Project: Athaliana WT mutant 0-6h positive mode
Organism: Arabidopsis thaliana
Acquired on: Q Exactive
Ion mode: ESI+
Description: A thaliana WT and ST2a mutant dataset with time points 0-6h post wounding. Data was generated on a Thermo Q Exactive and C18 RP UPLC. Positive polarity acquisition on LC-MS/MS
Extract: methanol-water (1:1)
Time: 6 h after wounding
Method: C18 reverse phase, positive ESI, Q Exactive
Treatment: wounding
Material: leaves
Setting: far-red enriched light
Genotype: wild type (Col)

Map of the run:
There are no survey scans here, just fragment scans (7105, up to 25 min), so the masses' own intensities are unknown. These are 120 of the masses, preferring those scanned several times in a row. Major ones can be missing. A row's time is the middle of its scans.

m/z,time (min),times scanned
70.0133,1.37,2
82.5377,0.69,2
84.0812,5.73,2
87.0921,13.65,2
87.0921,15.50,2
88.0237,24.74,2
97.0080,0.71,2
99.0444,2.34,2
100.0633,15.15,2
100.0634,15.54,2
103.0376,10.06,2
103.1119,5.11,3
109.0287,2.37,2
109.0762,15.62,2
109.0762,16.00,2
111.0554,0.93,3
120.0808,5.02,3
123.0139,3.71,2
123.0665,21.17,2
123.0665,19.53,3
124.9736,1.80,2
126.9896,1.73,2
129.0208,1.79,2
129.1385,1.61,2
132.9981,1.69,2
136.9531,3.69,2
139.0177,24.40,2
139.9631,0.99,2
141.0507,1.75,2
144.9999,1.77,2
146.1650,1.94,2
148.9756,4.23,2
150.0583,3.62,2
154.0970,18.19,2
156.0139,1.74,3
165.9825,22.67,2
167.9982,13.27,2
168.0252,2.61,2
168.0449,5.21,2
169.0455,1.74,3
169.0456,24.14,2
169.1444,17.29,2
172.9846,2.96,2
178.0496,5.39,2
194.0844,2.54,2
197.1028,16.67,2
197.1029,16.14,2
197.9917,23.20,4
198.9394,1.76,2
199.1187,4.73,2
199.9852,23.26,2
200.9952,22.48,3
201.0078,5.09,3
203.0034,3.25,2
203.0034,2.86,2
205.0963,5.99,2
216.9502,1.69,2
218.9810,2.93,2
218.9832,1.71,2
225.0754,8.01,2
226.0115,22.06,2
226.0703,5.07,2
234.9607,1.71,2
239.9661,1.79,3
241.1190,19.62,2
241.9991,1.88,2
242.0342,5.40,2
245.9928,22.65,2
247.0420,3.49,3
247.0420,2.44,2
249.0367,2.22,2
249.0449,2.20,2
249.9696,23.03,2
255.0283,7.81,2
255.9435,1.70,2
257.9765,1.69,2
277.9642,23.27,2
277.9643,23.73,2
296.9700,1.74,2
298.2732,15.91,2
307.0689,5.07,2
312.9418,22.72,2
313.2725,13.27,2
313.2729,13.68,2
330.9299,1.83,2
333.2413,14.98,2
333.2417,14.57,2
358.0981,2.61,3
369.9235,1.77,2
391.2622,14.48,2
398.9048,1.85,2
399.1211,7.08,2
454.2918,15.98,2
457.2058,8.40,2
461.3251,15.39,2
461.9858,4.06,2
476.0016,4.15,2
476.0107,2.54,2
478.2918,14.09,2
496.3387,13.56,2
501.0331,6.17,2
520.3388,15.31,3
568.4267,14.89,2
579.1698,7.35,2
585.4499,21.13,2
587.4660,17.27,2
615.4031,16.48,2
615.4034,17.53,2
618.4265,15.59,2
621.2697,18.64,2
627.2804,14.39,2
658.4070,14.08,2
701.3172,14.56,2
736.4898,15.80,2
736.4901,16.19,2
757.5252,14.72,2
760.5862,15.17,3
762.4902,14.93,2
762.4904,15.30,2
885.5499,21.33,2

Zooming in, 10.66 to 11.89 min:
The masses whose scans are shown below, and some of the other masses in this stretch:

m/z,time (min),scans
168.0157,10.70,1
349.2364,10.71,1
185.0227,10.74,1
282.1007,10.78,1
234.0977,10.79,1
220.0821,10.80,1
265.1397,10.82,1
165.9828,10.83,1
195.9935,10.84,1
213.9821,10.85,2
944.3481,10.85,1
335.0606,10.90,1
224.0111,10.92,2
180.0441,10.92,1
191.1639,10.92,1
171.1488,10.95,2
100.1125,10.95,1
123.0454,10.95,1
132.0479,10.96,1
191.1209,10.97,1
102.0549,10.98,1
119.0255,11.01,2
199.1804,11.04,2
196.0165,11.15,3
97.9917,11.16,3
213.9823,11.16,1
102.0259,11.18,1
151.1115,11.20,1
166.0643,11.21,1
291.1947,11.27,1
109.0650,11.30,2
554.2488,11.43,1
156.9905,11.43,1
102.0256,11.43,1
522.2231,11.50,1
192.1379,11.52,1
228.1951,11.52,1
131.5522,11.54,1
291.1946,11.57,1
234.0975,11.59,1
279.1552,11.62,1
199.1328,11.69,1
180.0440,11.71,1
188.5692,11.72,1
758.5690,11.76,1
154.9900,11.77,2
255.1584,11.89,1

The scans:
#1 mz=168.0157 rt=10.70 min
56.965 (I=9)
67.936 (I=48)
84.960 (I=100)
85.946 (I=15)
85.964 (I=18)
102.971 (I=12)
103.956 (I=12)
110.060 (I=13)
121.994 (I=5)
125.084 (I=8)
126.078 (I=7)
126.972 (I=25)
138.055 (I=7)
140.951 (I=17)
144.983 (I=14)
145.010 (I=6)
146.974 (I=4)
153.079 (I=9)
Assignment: Likely inorganic or metal-containing ion.

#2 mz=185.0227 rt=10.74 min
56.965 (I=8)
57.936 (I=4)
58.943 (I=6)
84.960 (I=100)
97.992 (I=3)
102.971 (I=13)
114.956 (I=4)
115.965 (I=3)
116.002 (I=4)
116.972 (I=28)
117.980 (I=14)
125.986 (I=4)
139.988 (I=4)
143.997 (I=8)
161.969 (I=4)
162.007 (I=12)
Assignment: Likely inorganic or metal-containing ion.

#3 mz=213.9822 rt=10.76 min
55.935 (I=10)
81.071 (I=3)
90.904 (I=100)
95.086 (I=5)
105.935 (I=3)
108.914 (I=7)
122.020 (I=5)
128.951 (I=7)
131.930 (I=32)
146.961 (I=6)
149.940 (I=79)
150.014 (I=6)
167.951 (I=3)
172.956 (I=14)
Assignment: Likely inorganic or metal-containing ion.

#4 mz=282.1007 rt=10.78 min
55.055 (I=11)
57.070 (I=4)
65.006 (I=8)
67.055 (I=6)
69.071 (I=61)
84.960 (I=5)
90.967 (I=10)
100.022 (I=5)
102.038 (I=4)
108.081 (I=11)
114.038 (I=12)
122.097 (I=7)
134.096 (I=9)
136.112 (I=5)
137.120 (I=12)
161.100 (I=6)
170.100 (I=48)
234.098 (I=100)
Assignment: C11H24NOS3+; most likely C11H23NOS3 as [M+H]+. No structure assigned.
Peaks: 55.055 C4H7+; 65.006 CH5OS+; 67.055 C5H7+; 69.071 C5H9+; 90.967 C2H3S2+ (loss of C9H21NOS); 100.022 C4H6NS+; 102.038 C4H8NS+ (loss of C7H16OS2); 108.081 C7H10N+; 114.038 C5H8NS+; 122.097 C8H12N+; 134.096 C9H12N+; 136.112 C9H14N+; 161.100 C8H17OS+ (loss of C3H7NS2); 170.100 C9H16NS+; 234.098 C10H20NOS2+ (loss of CH4S)
Structure candidates for C11H23NOS3 [M+H]+, most likely first: 16% CSC(=S)NCCCCCCCC[S+](C)[O-] (in silico); 84% none of these

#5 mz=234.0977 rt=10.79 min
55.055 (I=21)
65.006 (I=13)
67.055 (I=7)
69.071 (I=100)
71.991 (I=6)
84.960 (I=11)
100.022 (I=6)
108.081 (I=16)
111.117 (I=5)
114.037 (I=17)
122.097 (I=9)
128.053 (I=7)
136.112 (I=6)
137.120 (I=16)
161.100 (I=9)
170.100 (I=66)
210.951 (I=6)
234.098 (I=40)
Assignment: Best ion formula, uncertain: C10H20NOS2+.
Peaks: 55.055 C4H7+ (loss of C6H13NOS2); 65.006 CH5OS+ (loss of C9H15NS); 67.055 C5H7+ (loss of C5H13NOS2); 69.071 C5H9+ (loss of C5H11NOS2); 71.991 C2H2NS+ (loss of C8H18OS); 100.022 C4H6NS+ (loss of C6H14OS); 108.081 C7H10N+; 111.117 C8H15+ (loss of C2H5NOS2); 114.037 C5H8NS+ (loss of C5H12OS); 122.097 C8H12N+; 128.053 C6H10NS+ (loss of C4H10OS); 136.112 C9H14N+; 161.100 C8H17OS+ (loss of C2H3NS); 170.100 C9H16NS+ (loss of CH4OS); 234.098 C10H20NOS2+ (precursor)

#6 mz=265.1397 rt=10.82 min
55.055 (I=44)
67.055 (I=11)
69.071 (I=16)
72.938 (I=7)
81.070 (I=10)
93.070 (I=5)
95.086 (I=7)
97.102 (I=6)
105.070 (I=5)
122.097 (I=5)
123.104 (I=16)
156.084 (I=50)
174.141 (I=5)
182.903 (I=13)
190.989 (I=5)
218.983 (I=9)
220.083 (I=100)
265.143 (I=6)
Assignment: Precursor loses C2H7N to 220.083. By mass alone: 97.102 C7H13+, 95.086 C7H11+, 93.070 C7H9+, 81.070 C6H9+, 69.071 C5H9+, 67.055 C5H7+, 55.055 C4H7+. Formula candidates: C11H25N2OS2+ 0.40.

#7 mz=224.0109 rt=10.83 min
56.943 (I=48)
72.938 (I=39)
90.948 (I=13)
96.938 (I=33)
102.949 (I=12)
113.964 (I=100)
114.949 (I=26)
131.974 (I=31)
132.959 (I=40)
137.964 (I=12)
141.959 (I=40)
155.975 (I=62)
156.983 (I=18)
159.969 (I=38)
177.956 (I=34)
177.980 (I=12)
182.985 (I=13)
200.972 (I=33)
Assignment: Likely inorganic or metal-containing ion.

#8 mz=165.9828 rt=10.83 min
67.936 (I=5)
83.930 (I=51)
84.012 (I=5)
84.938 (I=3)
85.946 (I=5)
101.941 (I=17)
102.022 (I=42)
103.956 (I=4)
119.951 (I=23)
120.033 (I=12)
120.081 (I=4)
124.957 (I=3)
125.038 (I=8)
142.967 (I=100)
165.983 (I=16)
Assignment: Likely inorganic or metal-containing ion.

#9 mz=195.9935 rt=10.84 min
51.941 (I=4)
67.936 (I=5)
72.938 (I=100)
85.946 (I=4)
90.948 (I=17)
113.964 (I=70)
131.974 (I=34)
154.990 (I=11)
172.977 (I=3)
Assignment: Likely inorganic or metal-containing ion.

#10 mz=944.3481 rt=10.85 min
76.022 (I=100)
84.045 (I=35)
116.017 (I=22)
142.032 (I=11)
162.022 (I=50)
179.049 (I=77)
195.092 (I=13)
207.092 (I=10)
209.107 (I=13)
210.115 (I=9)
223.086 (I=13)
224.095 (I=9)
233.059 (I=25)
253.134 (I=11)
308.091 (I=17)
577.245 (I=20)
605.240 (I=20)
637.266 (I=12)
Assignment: By mass alone: 84.045 C4H6NO+.

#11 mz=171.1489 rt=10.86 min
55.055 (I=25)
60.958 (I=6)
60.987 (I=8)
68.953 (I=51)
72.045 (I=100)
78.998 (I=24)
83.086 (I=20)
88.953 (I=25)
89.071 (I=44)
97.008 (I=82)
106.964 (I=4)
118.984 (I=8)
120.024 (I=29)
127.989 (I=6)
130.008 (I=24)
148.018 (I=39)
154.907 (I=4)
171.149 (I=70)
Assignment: [M+H]+ of C9H18N2O; best candidate, uncertain: 3-Cyclohexyl-1,1-dimethylurea, CN(C)C(=O)NC1CCCCC1. Some main peaks are unassigned, so the spectrum may be mixed.

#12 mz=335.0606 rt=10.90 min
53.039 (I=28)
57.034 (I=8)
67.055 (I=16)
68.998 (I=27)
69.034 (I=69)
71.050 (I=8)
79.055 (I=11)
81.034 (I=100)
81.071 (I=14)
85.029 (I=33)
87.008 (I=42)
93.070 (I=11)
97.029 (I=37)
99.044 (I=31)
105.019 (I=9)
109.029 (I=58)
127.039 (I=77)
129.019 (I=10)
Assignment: Best ion formula, uncertain: C12H15O11+.
Peaks: 53.039 C4H5+; 57.034 C3H5O+; 67.055 C5H7+; 68.998 C3HO2+; 69.034 C4H5O+; 71.050 C4H7O+; 79.055 C6H7+; 81.034 C5H5O+; 81.071 C6H9+; 85.029 C4H5O2+; 87.008 C3H3O3+; 93.070 C7H9+; 97.029 C5H5O2+; 99.044 C5H7O2+; 105.019 C3H5O4+; 109.029 C6H5O2+; 127.039 C6H7O3+; 129.019 C5H5O4+
Structure candidates for C12H16O12 [M+H-H2O]+, most likely first: 11% O=C(O)CC(=O)OCC1OC(OC(=O)CC(=O)O)C(O)C(O)C1O (in silico); 89% none of these

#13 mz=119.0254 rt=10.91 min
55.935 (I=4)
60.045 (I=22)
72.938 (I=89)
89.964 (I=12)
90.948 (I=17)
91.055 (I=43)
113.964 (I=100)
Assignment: No annotation.

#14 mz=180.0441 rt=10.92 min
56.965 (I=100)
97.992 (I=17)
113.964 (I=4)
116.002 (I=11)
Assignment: Reads as calcium adduct ion (CaC6H10N3O+).

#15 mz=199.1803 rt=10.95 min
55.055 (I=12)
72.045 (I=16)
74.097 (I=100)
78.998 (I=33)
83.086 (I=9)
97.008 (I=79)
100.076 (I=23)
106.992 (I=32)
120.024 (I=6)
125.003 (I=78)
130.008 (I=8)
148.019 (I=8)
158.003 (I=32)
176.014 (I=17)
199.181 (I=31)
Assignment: C11H23N2O+; most likely C11H22N2O as [M+H]+. No structure assigned. Some main peaks are unassigned, so the spectrum may be mixed.

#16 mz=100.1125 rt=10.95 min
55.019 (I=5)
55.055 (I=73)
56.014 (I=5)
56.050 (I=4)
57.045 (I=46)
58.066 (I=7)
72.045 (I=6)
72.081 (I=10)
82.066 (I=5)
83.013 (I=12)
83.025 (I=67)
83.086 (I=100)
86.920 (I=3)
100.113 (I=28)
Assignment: C6H14N+; most likely C6H13N as [M+H]+. No structure assigned. Class: Organonitrogen compounds.
Peaks: 55.055 C4H7+ (loss of C2H7N); 56.050 C3H6N+ (loss of C3H8); 58.066 C3H8N+ (loss of C3H6); 72.081 C4H10N+ (loss of C2H4); 83.086 C6H11+ (loss of NH3); 100.113 C6H14N+ (precursor)
Structure candidates for C6H13N [M+H]+, most likely first: 40% Cyclohexylamine, NC1CCCCC1; 60% none of these

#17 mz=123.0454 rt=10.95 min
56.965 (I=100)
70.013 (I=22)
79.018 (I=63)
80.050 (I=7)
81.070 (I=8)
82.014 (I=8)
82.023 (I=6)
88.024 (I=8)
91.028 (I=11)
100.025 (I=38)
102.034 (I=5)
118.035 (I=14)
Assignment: By mass alone: 79.018 C5H3O+.

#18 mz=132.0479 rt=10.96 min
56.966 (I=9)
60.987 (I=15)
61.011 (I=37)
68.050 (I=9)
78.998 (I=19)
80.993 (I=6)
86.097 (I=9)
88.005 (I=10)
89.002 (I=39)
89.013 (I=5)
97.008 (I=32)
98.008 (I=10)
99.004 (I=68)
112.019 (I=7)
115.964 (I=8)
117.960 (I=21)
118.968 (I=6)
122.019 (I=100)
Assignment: Best ion formula, uncertain: C5H10NOS+. The call may need more than this one scan. Some main peaks are unassigned, so the spectrum may be mixed.

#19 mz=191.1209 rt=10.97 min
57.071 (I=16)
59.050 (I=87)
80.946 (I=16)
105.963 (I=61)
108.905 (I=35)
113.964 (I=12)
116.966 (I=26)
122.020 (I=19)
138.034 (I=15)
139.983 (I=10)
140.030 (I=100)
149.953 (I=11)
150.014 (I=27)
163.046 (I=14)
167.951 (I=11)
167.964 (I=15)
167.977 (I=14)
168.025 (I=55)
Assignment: By mass alone: 59.050 C3H7O+, 57.071 C4H9+.

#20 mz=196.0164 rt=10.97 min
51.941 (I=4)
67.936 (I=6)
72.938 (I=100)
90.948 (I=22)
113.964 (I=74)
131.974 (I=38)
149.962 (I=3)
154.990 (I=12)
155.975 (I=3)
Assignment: Likely inorganic or metal-containing ion.

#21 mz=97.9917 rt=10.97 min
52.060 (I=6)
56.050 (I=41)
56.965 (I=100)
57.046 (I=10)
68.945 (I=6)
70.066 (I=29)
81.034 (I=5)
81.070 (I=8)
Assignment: Unassigned.

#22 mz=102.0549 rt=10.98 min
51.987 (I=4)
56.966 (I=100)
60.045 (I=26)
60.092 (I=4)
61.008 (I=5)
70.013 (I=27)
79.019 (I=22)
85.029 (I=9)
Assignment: Best ion formula, uncertain: C4H8NO2+. Some main peaks are unassigned, so the spectrum may be mixed.

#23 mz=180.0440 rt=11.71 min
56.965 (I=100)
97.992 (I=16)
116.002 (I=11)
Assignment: Reads as calcium adduct ion (CaC6H10N3O+).

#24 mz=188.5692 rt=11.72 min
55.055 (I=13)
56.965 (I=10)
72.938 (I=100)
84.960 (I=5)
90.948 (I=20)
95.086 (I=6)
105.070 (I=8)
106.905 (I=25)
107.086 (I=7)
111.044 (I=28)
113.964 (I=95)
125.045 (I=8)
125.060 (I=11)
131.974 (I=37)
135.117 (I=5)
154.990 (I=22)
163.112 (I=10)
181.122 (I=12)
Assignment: Unassigned.

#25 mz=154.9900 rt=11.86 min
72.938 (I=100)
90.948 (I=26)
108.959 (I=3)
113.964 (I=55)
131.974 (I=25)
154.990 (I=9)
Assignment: Likely inorganic or metal-containing ion.

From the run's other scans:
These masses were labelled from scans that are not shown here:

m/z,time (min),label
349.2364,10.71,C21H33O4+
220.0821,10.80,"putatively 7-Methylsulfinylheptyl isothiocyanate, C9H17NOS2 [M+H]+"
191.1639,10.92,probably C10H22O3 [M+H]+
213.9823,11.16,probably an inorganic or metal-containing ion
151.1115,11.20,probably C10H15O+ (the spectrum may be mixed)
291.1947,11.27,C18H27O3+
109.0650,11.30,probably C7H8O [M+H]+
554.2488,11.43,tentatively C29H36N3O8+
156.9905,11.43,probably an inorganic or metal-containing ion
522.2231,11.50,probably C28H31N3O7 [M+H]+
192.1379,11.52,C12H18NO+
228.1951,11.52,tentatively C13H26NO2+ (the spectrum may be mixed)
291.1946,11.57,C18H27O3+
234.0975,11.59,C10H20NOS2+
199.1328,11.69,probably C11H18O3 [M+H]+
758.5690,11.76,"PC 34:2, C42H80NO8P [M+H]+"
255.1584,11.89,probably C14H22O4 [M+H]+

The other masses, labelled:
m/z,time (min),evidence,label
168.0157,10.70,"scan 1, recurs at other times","probably an inorganic or metal-containing ion (perhaps background, or a peak's tail)"
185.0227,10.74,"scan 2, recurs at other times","probably an inorganic or metal-containing ion (perhaps background, or a peak's tail)"
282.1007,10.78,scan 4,probably C11H23NOS3 [M+H]+
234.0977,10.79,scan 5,tentatively C10H20NOS2+
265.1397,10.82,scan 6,unassigned
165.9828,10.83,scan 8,probably an inorganic or metal-containing ion
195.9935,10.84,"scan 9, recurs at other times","probably an inorganic or metal-containing ion (perhaps background, or a peak's tail)"
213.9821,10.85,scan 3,probably an inorganic or metal-containing ion
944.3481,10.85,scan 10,unassigned
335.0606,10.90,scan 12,tentatively C12H15O11+
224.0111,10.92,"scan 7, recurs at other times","probably an inorganic or metal-containing ion (perhaps background, or a peak's tail)"
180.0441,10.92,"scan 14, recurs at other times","probably a calcium adduct ion (perhaps background, or a peak's tail)"
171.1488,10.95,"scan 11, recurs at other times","tentatively 3-Cyclohexyl-1,1-dimethylurea, C9H18N2O [M+H]+ (the spectrum may be mixed) (perhaps background, or a peak's tail)"
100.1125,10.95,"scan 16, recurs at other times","probably C6H13N [M+H]+ (perhaps background, or a peak's tail)"
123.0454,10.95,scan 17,unassigned
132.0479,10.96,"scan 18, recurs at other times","tentatively C5H10NOS+ (the spectrum may be mixed) (perhaps background, or a peak's tail)"
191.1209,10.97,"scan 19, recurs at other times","unassigned (perhaps background, or a peak's tail)"
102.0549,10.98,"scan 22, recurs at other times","tentatively C4H8NO2+ (the spectrum may be mixed) (perhaps background, or a peak's tail)"
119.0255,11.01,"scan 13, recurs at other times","unassigned (perhaps background, or a peak's tail)"
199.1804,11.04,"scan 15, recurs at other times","probably C11H22N2O [M+H]+ (the spectrum may be mixed) (perhaps background, or a peak's tail)"
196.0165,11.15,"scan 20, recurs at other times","probably an inorganic or metal-containing ion (perhaps background, or a peak's tail)"
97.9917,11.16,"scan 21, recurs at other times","unassigned (perhaps background, or a peak's tail)"
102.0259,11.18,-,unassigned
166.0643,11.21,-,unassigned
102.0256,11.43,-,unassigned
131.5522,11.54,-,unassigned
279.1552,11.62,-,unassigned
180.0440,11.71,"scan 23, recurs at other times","probably a calcium adduct ion (perhaps background, or a peak's tail)"
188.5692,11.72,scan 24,unassigned
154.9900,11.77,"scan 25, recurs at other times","probably an inorganic or metal-containing ion (perhaps background, or a peak's tail)"